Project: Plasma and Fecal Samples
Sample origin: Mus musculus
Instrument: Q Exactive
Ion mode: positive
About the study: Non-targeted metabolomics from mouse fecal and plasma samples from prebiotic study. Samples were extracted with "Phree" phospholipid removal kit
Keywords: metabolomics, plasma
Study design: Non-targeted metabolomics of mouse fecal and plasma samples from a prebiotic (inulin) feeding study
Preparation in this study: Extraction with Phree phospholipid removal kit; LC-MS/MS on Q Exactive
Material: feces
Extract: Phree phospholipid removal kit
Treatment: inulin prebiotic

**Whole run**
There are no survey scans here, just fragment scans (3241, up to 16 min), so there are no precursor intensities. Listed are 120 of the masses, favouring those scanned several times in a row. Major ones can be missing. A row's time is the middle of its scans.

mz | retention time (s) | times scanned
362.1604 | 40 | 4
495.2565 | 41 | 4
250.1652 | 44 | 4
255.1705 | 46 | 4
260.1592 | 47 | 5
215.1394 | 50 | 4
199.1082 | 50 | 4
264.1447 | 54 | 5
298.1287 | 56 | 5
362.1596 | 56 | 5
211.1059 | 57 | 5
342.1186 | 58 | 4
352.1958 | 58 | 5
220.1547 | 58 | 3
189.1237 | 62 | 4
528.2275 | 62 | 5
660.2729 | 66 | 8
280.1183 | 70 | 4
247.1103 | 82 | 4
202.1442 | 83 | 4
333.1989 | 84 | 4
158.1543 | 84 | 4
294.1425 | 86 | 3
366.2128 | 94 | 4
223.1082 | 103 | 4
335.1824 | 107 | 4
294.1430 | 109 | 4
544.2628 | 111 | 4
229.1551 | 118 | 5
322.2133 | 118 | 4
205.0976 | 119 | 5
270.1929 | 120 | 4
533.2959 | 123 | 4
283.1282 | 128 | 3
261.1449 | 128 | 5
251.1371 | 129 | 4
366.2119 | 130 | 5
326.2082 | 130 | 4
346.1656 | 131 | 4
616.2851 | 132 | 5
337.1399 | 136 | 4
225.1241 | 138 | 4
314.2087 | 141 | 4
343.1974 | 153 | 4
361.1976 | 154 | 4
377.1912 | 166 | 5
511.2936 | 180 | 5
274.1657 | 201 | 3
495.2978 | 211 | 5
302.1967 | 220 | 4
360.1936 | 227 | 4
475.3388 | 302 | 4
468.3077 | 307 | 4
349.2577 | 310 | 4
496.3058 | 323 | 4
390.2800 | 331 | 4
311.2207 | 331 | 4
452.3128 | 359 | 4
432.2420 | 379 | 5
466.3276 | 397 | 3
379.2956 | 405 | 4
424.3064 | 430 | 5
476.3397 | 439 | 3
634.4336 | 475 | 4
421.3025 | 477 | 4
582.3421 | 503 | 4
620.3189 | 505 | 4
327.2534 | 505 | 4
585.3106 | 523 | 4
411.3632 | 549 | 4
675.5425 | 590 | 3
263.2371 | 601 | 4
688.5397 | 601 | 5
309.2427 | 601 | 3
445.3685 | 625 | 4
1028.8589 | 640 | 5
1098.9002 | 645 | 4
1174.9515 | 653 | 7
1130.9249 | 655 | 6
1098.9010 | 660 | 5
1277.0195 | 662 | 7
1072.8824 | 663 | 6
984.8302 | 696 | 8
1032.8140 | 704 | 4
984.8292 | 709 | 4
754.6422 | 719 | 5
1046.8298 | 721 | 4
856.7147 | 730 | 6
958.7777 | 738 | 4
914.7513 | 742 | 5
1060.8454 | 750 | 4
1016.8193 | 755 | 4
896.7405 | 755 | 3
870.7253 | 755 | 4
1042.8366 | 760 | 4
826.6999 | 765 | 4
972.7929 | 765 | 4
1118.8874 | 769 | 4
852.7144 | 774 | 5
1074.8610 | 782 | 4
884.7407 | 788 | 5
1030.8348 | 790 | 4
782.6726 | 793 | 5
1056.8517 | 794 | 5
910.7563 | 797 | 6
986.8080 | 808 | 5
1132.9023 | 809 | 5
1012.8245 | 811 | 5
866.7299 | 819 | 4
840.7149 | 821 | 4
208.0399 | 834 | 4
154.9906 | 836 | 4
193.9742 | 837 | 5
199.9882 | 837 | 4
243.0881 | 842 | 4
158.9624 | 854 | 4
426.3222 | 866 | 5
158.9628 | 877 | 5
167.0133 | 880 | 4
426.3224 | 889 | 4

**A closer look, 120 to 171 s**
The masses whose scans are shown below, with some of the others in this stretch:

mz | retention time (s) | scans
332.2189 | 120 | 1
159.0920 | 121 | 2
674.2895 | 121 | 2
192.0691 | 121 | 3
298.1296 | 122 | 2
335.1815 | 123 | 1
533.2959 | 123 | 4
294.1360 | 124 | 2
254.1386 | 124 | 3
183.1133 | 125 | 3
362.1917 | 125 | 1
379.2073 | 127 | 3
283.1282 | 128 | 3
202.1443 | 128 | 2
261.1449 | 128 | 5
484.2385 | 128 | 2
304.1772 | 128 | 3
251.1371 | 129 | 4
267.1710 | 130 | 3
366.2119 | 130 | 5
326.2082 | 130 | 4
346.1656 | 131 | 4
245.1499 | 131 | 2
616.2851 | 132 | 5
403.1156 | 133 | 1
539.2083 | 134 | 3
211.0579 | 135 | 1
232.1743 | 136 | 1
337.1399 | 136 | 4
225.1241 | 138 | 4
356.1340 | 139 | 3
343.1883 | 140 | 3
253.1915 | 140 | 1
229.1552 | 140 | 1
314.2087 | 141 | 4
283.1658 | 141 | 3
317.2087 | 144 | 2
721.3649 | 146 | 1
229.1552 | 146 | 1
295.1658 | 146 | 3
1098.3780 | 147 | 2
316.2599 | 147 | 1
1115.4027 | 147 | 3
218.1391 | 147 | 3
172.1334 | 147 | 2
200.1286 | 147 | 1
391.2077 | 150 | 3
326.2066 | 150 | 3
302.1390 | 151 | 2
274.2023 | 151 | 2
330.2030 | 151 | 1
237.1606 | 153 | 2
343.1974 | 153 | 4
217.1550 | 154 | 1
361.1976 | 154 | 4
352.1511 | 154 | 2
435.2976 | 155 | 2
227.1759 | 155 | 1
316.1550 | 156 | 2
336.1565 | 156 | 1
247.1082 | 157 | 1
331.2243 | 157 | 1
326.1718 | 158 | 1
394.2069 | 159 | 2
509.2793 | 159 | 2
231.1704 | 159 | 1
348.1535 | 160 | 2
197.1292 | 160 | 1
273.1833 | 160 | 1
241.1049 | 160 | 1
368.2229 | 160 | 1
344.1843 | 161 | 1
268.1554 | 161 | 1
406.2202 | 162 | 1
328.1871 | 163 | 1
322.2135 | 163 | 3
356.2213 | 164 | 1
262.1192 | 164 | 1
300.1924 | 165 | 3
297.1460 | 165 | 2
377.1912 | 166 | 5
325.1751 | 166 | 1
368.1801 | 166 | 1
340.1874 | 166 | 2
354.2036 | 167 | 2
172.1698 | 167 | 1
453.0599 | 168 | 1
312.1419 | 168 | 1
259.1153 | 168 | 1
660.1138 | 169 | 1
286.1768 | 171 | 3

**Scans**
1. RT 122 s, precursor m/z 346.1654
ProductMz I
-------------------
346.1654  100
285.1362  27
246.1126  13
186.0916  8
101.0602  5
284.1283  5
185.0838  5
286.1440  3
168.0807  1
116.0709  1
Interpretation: Precursor ion composition C19H24NO5+; no structure assigned.
Peaks: 101.0602 C5H9O2+ | 116.0709 C5H10NO2+ | 168.0807 C12H10N+ | 185.0838 C12H11NO+• | 186.0916 C12H12NO+ | 246.1126 C14H16NO3+ | 284.1283 C17H18NO3+ loss of C2H6O2 | 285.1362 C17H19NO3+• | 286.1440 C17H20NO3+ loss of C2H4O2 | 346.1654 precursor

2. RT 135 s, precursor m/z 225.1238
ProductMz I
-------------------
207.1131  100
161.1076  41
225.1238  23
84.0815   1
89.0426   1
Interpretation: Ion C11H17N2O3+, likely [M+H]+ of C11H16N2O3; structure open. A better scan would help confirm this. (p = 0.83).
Peaks: 161.1076 C10H13N2+ loss of CH2O2 + H2O | 207.1131 C11H15N2O2+ loss of H2O | 225.1238 precursor

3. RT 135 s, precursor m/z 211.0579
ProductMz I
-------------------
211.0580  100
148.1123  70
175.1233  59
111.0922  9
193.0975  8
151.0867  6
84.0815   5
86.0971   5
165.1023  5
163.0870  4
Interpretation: Tentative composition C8H12NaO5+. Another ion of the same compound would help confirm this.

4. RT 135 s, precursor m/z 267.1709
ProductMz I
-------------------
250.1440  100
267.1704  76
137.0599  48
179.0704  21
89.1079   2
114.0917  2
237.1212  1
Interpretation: Likely COc1cc(CCC(=O)NCCCCN)ccc1O (C14H22N2O3, [M+H]+). (p = 0.72). Likely class: Phenols.
Peaks: 137.0599 C8H9O2+ (piece *Cc1ccc(O)c(OC)c1) | 179.0704 C10H11O3+ (piece *C(=O)CCc1ccc(O)c(OC)c1) | 250.1440 C14H20NO3+ loss of NH3 | 267.1704 precursor
Ranked candidates for C14H22N2O3 [M+H]+: COc1cc(CCC(=O)NCCCCN)ccc1O, p=72% | not listed, p=28%

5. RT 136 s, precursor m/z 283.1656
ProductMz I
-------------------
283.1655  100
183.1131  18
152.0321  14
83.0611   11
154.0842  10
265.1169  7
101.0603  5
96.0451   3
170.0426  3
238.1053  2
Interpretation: Tentative composition C14H23N2O4+. (p = 0.53).
Peaks: 83.0611 C4H7N2+ | 96.0451 C5H6NO+ | 101.0603 C5H9O2+ | 183.1131 C9H15N2O2+ | 283.1655 precursor

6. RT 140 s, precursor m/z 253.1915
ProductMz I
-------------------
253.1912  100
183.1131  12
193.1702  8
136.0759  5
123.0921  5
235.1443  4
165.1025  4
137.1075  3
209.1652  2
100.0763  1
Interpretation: Tentative composition C14H25N2O2+. (p = 0.74).
Peaks: 100.0763 C5H10NO+ | 123.0921 C7H11N2+ | 136.0759 C8H10NO+ | 137.1075 C8H13N2+ | 165.1025 C9H13N2O+ loss of C5H12O | 183.1131 C9H15N2O2+ loss of C5H10 | 193.1702 C12H21N2+ loss of C2H4O2 | 209.1652 C12H21N2O+ loss of C2H4O | 253.1912 precursor

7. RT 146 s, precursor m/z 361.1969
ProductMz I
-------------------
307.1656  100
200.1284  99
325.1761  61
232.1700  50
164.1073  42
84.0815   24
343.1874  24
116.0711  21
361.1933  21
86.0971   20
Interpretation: Ion C16H29N2O7+, likely [M+H]+ of C16H28N2O7; structure open. (p = 0.76). Likely class: Carboxylic acids and derivatives.
Peaks: 84.0815 C5H10N+ | 86.0971 C5H12N+ | 116.0711 C5H10NO2+ | 164.1073 C10H14NO+ | 200.1284 C10H18NO3+ | 232.1700 C15H22NO+ | 307.1656 C16H23N2O4+ loss of 3 H2O | 325.1761 C16H25N2O5+ loss of 2 H2O | 343.1874 C16H27N2O6+ loss of H2O

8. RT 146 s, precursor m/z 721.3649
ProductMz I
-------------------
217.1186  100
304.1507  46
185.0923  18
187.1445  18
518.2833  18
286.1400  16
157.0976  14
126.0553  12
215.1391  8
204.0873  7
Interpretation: Fragments with one fitting formula: 157.0976 C7H13N2O2+, 126.0553 C6H8NO2+. No confident formula. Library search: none.

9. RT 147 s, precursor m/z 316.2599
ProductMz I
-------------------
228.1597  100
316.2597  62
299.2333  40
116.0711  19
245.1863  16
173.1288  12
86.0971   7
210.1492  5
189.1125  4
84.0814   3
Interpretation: Ion C16H34N3O3+, likely [M+H]+ of C16H33N3O3; structure open. (p = 0.97).
Peaks: 86.0971 C5H12N+ | 116.0711 C5H10NO2+ | 173.1288 C8H17N2O2+ | 228.1597 C12H22NO3+ loss of C4H12N2 | 245.1863 C12H25N2O3+ loss of C4H9N | 299.2333 C16H31N2O3+ loss of NH3 | 316.2597 precursor
Ranked candidates for C16H33N3O3 [M+H]+: NCCCCNCCCNC(=O)CCCCCCCC(=O)O (in silico), p=9% | NCCCNCCCCNC(=O)CCCCCCCC(=O)O (in silico), p=7% | not listed, p=84%

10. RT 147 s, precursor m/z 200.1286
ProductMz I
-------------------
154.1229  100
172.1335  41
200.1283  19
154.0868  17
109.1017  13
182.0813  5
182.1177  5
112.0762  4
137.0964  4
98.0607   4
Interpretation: Ion formula C10H18NO3+; adduct and structure open. (p = 1.00).
Peaks: 109.1017 C8H13+ loss of C2H5NO3 | 112.0762 C6H10NO+ loss of C4H8O2 | 137.0964 C9H13O+ loss of CH5NO2 | 154.0868 C8H12NO2+ loss of C2H6O | 154.1229 C9H16NO+ loss of CH2O2 | 172.1335 C9H18NO2+ loss of CO | 182.1177 C10H16NO2+ loss of H2O | 200.1283 precursor

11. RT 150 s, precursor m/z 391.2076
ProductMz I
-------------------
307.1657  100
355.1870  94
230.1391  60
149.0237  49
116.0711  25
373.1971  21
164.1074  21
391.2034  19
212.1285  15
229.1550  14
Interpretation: Ion C17H31N2O8+, likely [M+H]+ of C17H30N2O8; structure open. (p = 0.97). Likely class: Carboxylic acids and derivatives.
Peaks: 116.0711 C5H10NO2+ | 149.0237 C8H5O3+ | 164.1074 C10H14NO+ | 212.1285 C11H18NO3+ | 229.1550 C11H21N2O3+ | 230.1391 C11H20NO4+ | 307.1657 C16H23N2O4+ | 355.1870 C17H27N2O6+ loss of 2 H2O | 373.1971 C17H29N2O7+ loss of H2O
Ranked candidates for C17H30N2O8 [M+H]+: CC(C)CC(NCC(=O)C(O)C(O)C(O)CO)C(=O)N1CCCC1C(=O)O (in silico), p=15% | not listed, p=85%

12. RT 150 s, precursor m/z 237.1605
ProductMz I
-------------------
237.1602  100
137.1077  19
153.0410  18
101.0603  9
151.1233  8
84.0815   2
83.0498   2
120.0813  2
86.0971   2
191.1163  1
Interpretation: Tentative composition C13H21N2O2+. The call may need more than this one scan. (p = 0.80).
Peaks: 83.0498 C5H7O+ | 84.0815 C5H10N+ | 86.0971 C5H12N+ | 101.0603 C5H9O2+ | 120.0813 C8H10N+ | 137.1077 C8H13N2+ | 151.1233 C9H15N2+ loss of C4H6O2 | 237.1602 precursor

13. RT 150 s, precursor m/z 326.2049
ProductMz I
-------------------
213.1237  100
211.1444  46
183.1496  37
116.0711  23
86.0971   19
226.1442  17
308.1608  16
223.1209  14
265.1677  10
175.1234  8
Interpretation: Fragments with one fitting formula: 116.0711 C5H10NO2+, 86.0971 C5H12N+. Commonly read as 86.0971 (leucine or isoleucine immonium), though other structures fit. Tentative formulas, best first: C14H29N3NaO4+ 0.15. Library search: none.

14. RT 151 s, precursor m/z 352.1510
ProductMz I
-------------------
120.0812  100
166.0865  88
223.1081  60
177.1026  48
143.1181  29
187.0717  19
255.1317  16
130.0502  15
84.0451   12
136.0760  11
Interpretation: Ion C16H22N3O6+, likely [M+H]+ of C16H21N3O6; structure open. (p = 0.96).
Peaks: 84.0451 C4H6NO+ | 120.0812 C8H10N+ | 130.0502 C5H8NO3+ | 136.0760 C8H10NO+ | 143.1181 C7H15N2O+ | 166.0865 C9H12NO2+ | 177.1026 C10H13N2O+ | 187.0717 C7H11N2O4+ | 223.1081 C11H15N2O3+
Ranked candidates for C16H21N3O6 [M+H]+: Gly-Glu-Phe, NCC(=O)NC(CCC(=O)O)C(=O)NC(Cc1ccccc1)C(=O)O, p=10% | Glu-Gly-Phe, NC(CCC(=O)O)C(=O)NCC(=O)NC(Cc1ccccc1)C(=O)O, p=7% | not listed, p=83%

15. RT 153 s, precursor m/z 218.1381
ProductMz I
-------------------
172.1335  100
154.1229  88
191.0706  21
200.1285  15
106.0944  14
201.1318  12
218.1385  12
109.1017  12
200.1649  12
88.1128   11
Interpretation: Tentative composition C10H20NO4+. (p = 0.89). Likely class: Carboxylic acids and derivatives.
Peaks: 88.1128 C5H14N+ | 109.1017 C8H13+ | 154.1229 C9H16NO+ loss of CH2O2 + H2O | 172.1335 C9H18NO2+ loss of CH2O2 | 200.1285 C10H18NO3+ loss of H2O | 218.1385 precursor

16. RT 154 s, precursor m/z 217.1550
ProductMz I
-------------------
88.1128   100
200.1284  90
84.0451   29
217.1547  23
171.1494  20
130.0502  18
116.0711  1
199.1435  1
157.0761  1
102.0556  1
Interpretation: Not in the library, but it fragments like Theanine (CCNC(=O)CCC(N)C(=O)O) offset by +42.0470 = +C3H6. That gives C10H20N2O3 ([M+H]+). Treat the relationship as a lead only.
Peaks: 84.0451 C4H6NO+ | 88.1128 C5H14N+ | 130.0502 C5H8NO3+ loss of C5H13N | 171.1494 C9H19N2O+ loss of CH2O2 | 200.1284 C10H18NO3+ loss of NH3 | 217.1547 precursor

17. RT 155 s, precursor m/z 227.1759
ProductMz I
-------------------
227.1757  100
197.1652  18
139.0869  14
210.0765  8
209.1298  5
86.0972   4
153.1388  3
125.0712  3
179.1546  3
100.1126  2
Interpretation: Tentative composition C12H23N2O2+. (p = 0.53).
Peaks: 86.0972 C5H12N+ | 100.1126 C6H14N+ | 125.0712 C6H9N2O+ | 139.0869 C7H11N2O+ loss of C5H12O | 153.1388 C9H17N2+ loss of C3H6O2 | 179.1546 C11H19N2+ loss of CH4O2 | 197.1652 C11H21N2O+ loss of CH2O | 227.1757 precursor

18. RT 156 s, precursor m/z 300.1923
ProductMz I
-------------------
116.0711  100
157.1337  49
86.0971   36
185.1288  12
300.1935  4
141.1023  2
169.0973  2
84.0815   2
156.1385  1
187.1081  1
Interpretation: Ion C14H26N3O4+, likely [M+H]+ of C14H25N3O4; structure open. (p = 1.00). Likely class: Carboxylic acids and derivatives.
Peaks: 86.0971 C5H12N+ | 116.0711 C5H10NO2+ | 157.1337 C8H17N2O+ | 185.1288 C9H17N2O2+ | 300.1935 precursor
Ranked candidates for C14H25N3O4 [M+H]+: Ala-Ile-Pro, CCC(C)C(NC(=O)C(C)N)C(=O)N1CCCC1C(=O)O, p=11% | Ala-Leu-Pro, CC(C)CC(NC(=O)C(C)N)C(=O)N1CCCC1C(=O)O, p=9% | not listed, p=80%

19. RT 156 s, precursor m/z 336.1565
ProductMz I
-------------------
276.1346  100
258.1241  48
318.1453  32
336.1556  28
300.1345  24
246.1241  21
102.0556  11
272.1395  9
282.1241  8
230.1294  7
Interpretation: Ion C16H22N3O5+, likely [M+H]+ of C16H21N3O5; structure open. (p = 0.93).
Peaks: 102.0556 C4H8NO2+ | 230.1294 C13H16N3O+ | 246.1241 C13H16N3O2+ loss of C3H6O3 | 258.1241 C14H16N3O2+ loss of C2H6O3 | 272.1395 C15H18N3O2+ loss of CH2O2 + H2O | 276.1346 C14H18N3O3+ loss of C2H4O2 | 282.1241 C16H16N3O2+ loss of 3 H2O | 300.1345 C16H18N3O3+ loss of 2 H2O | 318.1453 C16H20N3O4+ loss of H2O | 336.1556 precursor

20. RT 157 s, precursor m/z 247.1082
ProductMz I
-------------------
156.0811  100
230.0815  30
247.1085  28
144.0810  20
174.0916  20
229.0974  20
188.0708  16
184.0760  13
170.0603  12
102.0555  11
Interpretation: Ion C13H15N2O3+, likely [M+H]+ of C13H14N2O3; structure open. (p = 0.93).
Peaks: 102.0555 C4H8NO2+ | 144.0810 C10H10N+ | 156.0811 C11H10N+ loss of C2H5NO3 | 170.0603 C11H8NO+ loss of C2H7NO2 | 174.0916 C11H12NO+ loss of C2H3NO2 | 184.0760 C12H10NO+ loss of CH5NO2 | 188.0708 C11H10NO2+ loss of C2H5NO | 229.0974 C13H13N2O2+ loss of H2O | 230.0815 C13H12NO3+ loss of NH3 | 247.1085 precursor
Ranked candidates for C13H14N2O3 [M+H]+: O=C(O)C1Cc2c([nH]c3ccccc23)C(CO)N1, p=43% | 2-amino-5-(1H-indol-3-yl)-4-oxopentanoic acid, NC(CC(=O)Cc1c[nH]c2ccccc12)C(=O)O, p=4% | not listed, p=53%

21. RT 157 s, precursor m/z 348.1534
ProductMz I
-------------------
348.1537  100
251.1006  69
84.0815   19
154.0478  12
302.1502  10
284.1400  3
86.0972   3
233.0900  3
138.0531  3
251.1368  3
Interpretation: Ion C15H23N3NaO5+, likely [M+Na]+ of C15H23N3O5; structure open. (p = 0.97).
Peaks: 84.0815 C5H10N+ | 86.0972 C5H12N+ | 138.0531 C5H9NNaO2+ | 154.0478 C5H9NNaO3+ | 233.0900 C10H14N2NaO3+ | 251.1006 C10H16N2NaO4+ loss of C5H7NO | 348.1537 precursor
Ranked candidates for C15H23N3O5 [M+Na]+: O=C(O)C1CCCN1C(=O)C1CCCN1C(=O)C1CC(O)CN1, p=20% | CC(=O)NC(C)C(=O)N1CCCC1C(=O)N1CCCC1C(=O)O (in silico), p=9% | not listed, p=71%

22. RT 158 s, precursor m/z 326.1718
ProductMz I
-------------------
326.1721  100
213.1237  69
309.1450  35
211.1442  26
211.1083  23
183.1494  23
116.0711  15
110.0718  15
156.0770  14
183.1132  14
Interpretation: Appears at about the same time as scan 21, and together they fit one molecule, C15H23N3O5, as [M+Na]+ there and [M+H]+ here. The ion is then C15H24N3O5+.
Peaks: 110.0718 C5H8N3+ | 116.0711 C5H10NO2+ | 156.0770 C6H10N3O2+ | 183.1132 C9H15N2O2+ | 183.1494 C10H19N2O+ | 211.1083 C10H15N2O3+ | 211.1442 C11H19N2O2+ | 213.1237 C10H17N2O3+ | 309.1450 C15H21N2O5+ loss of NH3 | 326.1721 precursor

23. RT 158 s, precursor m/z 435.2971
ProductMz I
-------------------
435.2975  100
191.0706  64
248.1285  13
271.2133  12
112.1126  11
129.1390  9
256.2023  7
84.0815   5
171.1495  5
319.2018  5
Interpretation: Formula only (level 4): C23H38N4O4, [M+H]+.
Peaks: 84.0815 C5H10N+ | 112.1126 C7H14N+ | 129.1390 C7H17N2+ | 171.1495 C9H19N2O+ | 191.0706 C11H11O3+ | 248.1285 C14H18NO3+ | 256.2023 C13H26N3O2+ | 271.2133 C13H27N4O2+ | 319.2018 C18H27N2O3+ | 435.2975 precursor

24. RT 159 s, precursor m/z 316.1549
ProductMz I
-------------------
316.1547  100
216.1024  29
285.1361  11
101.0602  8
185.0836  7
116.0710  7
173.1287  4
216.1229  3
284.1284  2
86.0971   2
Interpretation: Ion formula C18H22NO4+; adduct and structure open. (p = 0.98).
Peaks: 86.0971 C5H12N+ | 101.0602 C5H9O2+ | 116.0710 C5H10NO2+ | 185.0836 C12H11NO+• | 216.1024 C13H14NO2+ | 216.1229 C10H18NO4+ | 284.1284 C17H18NO3+ loss of CH4O | 285.1361 C17H19NO3+• | 316.1547 precursor

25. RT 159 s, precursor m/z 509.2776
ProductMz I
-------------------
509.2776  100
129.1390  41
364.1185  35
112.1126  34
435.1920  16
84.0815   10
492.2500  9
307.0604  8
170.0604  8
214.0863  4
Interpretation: Ion C28H37N4O5+, likely [M+H]+ of C28H36N4O5; structure open. (p = 0.96).
Peaks: 84.0815 C5H10N+ | 112.1126 C7H14N+ | 129.1390 C7H17N2+ | 170.0604 C11H8NO+ | 214.0863 C13H12NO2+ | 307.0604 C18H11O5+ | 364.1185 C21H18NO5+ | 435.1920 C25H27N2O5+ loss of C3H10N2 | 492.2500 C28H34N3O5+ loss of NH3 | 509.2776 precursor

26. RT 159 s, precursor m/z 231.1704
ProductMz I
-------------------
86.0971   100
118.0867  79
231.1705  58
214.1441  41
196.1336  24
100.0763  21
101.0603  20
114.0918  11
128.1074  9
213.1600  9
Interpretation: Ion C11H23N2O3+, likely [M+H]+ of C11H22N2O3; structure open. (p = 0.96).
Peaks: 86.0971 C5H12N+ | 100.0763 C5H10NO+ | 101.0603 C5H9O2+ | 114.0918 C6H12NO+ | 118.0867 C5H12NO2+ | 128.1074 C7H14NO+ | 196.1336 C11H18NO2+ loss of H2O + NH3 | 213.1600 C11H21N2O2+ loss of H2O | 214.1441 C11H20NO3+ loss of NH3 | 231.1705 precursor

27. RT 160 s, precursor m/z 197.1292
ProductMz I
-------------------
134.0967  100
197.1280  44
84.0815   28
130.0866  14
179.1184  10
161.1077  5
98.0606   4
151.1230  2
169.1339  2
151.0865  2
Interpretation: Ion formula C10H17N2O2+; adduct and structure open. (p = 1.00). Likely class: Carboxylic acids and derivatives. Possibly formed in the source.
Peaks: 84.0815 C5H10N+ | 130.0866 C6H12NO2+ loss of C4H5N | 134.0967 C9H12N+ loss of CH5NO2 | 161.1077 C10H13N2+ loss of 2 H2O | 179.1184 C10H15N2O+ loss of H2O | 197.1280 precursor

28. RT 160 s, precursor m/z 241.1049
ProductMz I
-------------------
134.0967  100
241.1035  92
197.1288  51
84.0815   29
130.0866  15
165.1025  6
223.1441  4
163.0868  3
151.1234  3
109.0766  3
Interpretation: Fragments with one fitting formula: 134.0967 C9H12N+, 130.0866 C6H12NO2+, 84.0815 C5H10N+. Commonly read as 84.0815 (lysine or pipecolate immonium), though other structures fit. No confident formula. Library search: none.

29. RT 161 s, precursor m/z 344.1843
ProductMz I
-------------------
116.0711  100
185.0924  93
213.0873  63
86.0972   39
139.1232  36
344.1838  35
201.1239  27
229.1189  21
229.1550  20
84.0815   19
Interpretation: Ion C15H26N3O6+, likely [M+H]+ of C15H25N3O6; structure open. (p = 0.94).
Peaks: 84.0815 C5H10N+ | 86.0972 C5H12N+ | 116.0711 C5H10NO2+ | 139.1232 C8H15N2+ | 185.0924 C8H13N2O3+ | 201.1239 C9H17N2O3+ | 213.0873 C9H13N2O4+ | 229.1189 C10H17N2O4+ | 229.1550 C11H21N2O3+ | 344.1838 precursor

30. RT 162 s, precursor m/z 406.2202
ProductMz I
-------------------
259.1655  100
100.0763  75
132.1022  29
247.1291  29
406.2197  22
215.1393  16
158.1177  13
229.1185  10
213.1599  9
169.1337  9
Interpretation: Ion C17H32N3O8+, likely [M+H]+ of C17H31N3O8; structure open. (p = 0.92).
Peaks: 100.0763 C5H10NO+ | 132.1022 C6H14NO2+ | 158.1177 C8H16NO2+ | 169.1337 C9H17N2O+ | 213.1599 C11H21N2O2+ | 215.1393 C10H19N2O3+ | 229.1185 C10H17N2O4+ | 247.1291 C10H19N2O5+ | 259.1655 C12H23N2O4+ | 406.2197 precursor

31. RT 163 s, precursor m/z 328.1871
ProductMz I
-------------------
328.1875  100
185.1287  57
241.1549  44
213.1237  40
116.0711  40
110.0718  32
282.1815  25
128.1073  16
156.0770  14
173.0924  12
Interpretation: Tentative composition C15H26N3O5+. (p = 0.50).
Peaks: 110.0718 C5H8N3+ | 116.0711 C5H10NO2+ | 128.1073 C7H14NO+ | 156.0770 C6H10N3O2+ | 173.0924 C7H13N2O3+ | 185.1287 C9H17N2O2+ | 213.1237 C10H17N2O3+ | 241.1549 C12H21N2O3+ loss of C3H5NO2 | 282.1815 C14H24N3O3+ loss of CH2O2 | 328.1875 precursor

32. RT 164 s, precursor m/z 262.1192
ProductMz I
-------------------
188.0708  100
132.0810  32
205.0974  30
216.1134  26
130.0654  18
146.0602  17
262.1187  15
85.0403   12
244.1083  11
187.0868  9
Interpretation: Ion formula C13H16N3O3+; adduct and structure open. (p = 1.00). Likely class: Carboxylic acids and derivatives.
Peaks: 85.0403 C3H5N2O+ | 130.0654 C9H8N+ | 132.0810 C9H10N+ | 146.0602 C9H8NO+ | 187.0868 C11H11N2O+ loss of C2H5NO2 | 188.0708 C11H10NO2+ loss of C2H6N2O | 205.0974 C11H13N2O2+ loss of C2H3NO | 216.1134 C12H14N3O+ loss of CH2O2 | 244.1083 C13H14N3O2+ loss of H2O | 262.1187 precursor

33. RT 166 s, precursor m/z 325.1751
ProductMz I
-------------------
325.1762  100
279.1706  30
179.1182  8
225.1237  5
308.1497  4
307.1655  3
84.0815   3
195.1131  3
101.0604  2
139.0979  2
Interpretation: Ion formula C16H25N2O5+; adduct and structure open. (p = 0.98).
Peaks: 84.0815 C5H10N+ | 101.0604 C5H9O2+ | 179.1182 C10H15N2O+ | 195.1131 C10H15N2O2+ | 225.1237 C11H17N2O3+ | 279.1706 C15H23N2O3+ loss of CH2O2 | 307.1655 C16H23N2O4+ loss of H2O | 308.1497 C16H22NO5+ loss of NH3 | 325.1762 precursor

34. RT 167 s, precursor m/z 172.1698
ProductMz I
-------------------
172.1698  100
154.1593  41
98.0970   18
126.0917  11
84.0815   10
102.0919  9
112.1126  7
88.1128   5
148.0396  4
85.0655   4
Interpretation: Ion C10H22NO+, likely [M+H]+ of C10H21NO; structure open. (p = 0.95).
Peaks: 84.0815 C5H10N+ loss of C5H12O | 85.0655 C5H9O+ loss of C5H13N | 88.1128 C5H14N+ loss of C5H8O | 98.0970 C6H12N+ loss of C4H10O | 102.0919 C5H12NO+ loss of C5H10 | 112.1126 C7H14N+ loss of C3H8O | 154.1593 C10H20N+ loss of H2O | 172.1698 precursor

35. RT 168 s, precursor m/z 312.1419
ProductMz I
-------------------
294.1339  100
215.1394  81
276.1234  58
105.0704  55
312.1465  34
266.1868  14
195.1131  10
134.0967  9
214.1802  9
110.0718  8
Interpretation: Fragments with one fitting formula: 134.0967 C9H12N+, 105.0704 C8H9+. No confident formula. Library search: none.

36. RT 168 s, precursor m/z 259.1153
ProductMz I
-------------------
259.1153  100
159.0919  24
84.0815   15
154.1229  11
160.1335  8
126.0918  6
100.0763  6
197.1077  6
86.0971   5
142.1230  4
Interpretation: Fragments with one fitting formula: 159.0919 C10H11N2+, 126.0918 C7H12NO+, 100.0763 C5H10NO+, 86.0971 C5H12N+, 84.0815 C5H10N+. Commonly read as 159.0919 (tryptophan immonium), 86.0971 (leucine or isoleucine immonium), 84.0815 (lysine or pipecolate immonium), though other structures fit. No confident formula. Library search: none.

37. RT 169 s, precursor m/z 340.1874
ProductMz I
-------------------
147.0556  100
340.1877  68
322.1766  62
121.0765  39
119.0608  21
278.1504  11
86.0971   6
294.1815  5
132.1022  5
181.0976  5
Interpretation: Ion C16H26N3O5+, likely [M+H]+ of C16H25N3O5; structure open. (p = 0.87). Likely class: Carboxylic acids and derivatives.
Peaks: 86.0971 C5H12N+ | 119.0608 C7H7N2+ | 121.0765 C7H9N2+ | 132.1022 C6H14NO2+ | 147.0556 C8H7N2O+ | 181.0976 C9H13N2O2+ | 278.1504 C14H20N3O3+ loss of C2H6O2 | 294.1815 C15H24N3O3+ loss of CH2O2 | 322.1766 C16H24N3O4+ loss of H2O | 340.1877 precursor

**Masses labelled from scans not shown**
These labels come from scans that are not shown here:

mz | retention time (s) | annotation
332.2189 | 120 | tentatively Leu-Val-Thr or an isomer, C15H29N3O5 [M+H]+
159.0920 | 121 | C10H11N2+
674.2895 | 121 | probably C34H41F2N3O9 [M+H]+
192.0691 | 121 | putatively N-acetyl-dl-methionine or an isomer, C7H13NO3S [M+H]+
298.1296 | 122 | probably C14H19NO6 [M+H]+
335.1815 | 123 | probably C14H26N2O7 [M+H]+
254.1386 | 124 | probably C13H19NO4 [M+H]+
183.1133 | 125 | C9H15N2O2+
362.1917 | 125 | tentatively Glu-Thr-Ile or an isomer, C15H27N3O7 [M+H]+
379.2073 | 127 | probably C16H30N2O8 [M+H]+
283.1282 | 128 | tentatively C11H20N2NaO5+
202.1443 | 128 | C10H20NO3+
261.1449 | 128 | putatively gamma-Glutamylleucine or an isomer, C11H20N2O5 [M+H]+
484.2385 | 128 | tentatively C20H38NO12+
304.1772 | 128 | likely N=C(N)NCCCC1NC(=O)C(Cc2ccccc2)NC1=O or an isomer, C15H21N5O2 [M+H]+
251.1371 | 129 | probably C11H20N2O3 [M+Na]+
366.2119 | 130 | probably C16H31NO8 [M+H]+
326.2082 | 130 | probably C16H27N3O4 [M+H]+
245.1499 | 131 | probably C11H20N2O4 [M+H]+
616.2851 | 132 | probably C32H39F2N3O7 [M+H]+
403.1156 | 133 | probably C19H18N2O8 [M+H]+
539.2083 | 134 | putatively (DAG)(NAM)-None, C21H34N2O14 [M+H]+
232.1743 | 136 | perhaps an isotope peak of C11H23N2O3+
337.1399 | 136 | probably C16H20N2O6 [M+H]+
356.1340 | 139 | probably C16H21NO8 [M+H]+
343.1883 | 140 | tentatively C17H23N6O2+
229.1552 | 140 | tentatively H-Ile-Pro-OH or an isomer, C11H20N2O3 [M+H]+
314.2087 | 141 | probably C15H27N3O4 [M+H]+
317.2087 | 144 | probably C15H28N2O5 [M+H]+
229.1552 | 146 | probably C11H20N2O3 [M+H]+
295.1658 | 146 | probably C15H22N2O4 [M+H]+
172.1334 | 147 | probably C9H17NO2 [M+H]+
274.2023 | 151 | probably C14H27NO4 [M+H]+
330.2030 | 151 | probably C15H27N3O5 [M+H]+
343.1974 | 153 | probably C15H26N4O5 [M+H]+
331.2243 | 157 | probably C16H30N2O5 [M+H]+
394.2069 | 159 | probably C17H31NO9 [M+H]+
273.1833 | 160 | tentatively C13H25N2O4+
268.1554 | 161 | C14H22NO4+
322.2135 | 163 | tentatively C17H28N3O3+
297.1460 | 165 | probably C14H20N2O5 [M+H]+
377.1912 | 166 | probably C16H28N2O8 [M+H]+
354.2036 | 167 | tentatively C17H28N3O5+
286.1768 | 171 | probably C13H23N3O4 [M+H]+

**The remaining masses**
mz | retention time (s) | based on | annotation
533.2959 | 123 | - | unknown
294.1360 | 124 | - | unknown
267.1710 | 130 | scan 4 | likely COc1cc(CCC(=O)NCCCCN)ccc1O, C14H22N2O3 [M+H]+
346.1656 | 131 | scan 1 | C19H24NO5+
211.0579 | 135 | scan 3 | tentatively C8H12NaO5+
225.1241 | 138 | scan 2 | probably C11H16N2O3 [M+H]+
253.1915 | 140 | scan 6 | tentatively C14H25N2O2+
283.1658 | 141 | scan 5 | tentatively C14H23N2O4+
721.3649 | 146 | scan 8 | unknown
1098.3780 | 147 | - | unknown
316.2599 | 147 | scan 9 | probably C16H33N3O3 [M+H]+
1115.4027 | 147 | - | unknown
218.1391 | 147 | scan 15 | tentatively C10H20NO4+
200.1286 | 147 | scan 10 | C10H18NO3+
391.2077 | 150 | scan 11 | probably C17H30N2O8 [M+H]+
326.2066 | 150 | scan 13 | unknown
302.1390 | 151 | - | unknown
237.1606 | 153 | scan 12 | tentatively C13H21N2O2+
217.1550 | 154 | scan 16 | probably C10H20N2O3 [M+H]+
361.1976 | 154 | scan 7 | probably C16H28N2O7 [M+H]+
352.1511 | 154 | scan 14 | probably C16H21N3O6 [M+H]+
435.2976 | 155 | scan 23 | probably C23H38N4O4 [M+H]+
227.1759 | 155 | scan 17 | tentatively C12H23N2O2+
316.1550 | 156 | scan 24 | C18H22NO4+
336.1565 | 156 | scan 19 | probably C16H21N3O5 [M+H]+
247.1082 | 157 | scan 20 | probably C13H14N2O3 [M+H]+
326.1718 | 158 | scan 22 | probably C15H23N3O5 [M+H]+
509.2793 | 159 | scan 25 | probably C28H36N4O5 [M+H]+
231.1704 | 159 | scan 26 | probably C11H22N2O3 [M+H]+
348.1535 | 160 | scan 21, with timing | probably [M+Na]+ of the molecule that gives 326.1718 (C15H23N3O5)
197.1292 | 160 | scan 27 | C10H17N2O2+
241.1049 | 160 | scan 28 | unknown
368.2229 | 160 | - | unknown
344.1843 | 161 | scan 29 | probably C15H25N3O6 [M+H]+
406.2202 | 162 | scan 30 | probably C17H31N3O8 [M+H]+
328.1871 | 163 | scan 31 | tentatively C15H26N3O5+
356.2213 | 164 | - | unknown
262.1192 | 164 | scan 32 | C13H16N3O3+
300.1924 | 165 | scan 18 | probably C14H25N3O4 [M+H]+
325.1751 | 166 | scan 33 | C16H25N2O5+
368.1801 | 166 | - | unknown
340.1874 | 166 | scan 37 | probably C16H25N3O5 [M+H]+
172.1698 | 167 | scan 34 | probably C10H21NO [M+H]+
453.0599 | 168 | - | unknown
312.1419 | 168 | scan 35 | unknown
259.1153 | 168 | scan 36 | unknown
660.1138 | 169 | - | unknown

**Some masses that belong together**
- At 158 s, 2 masses probably come from one molecule, C15H23N3O5: 326.1718 [M+H]+ and 348.1535 [M+Na]+.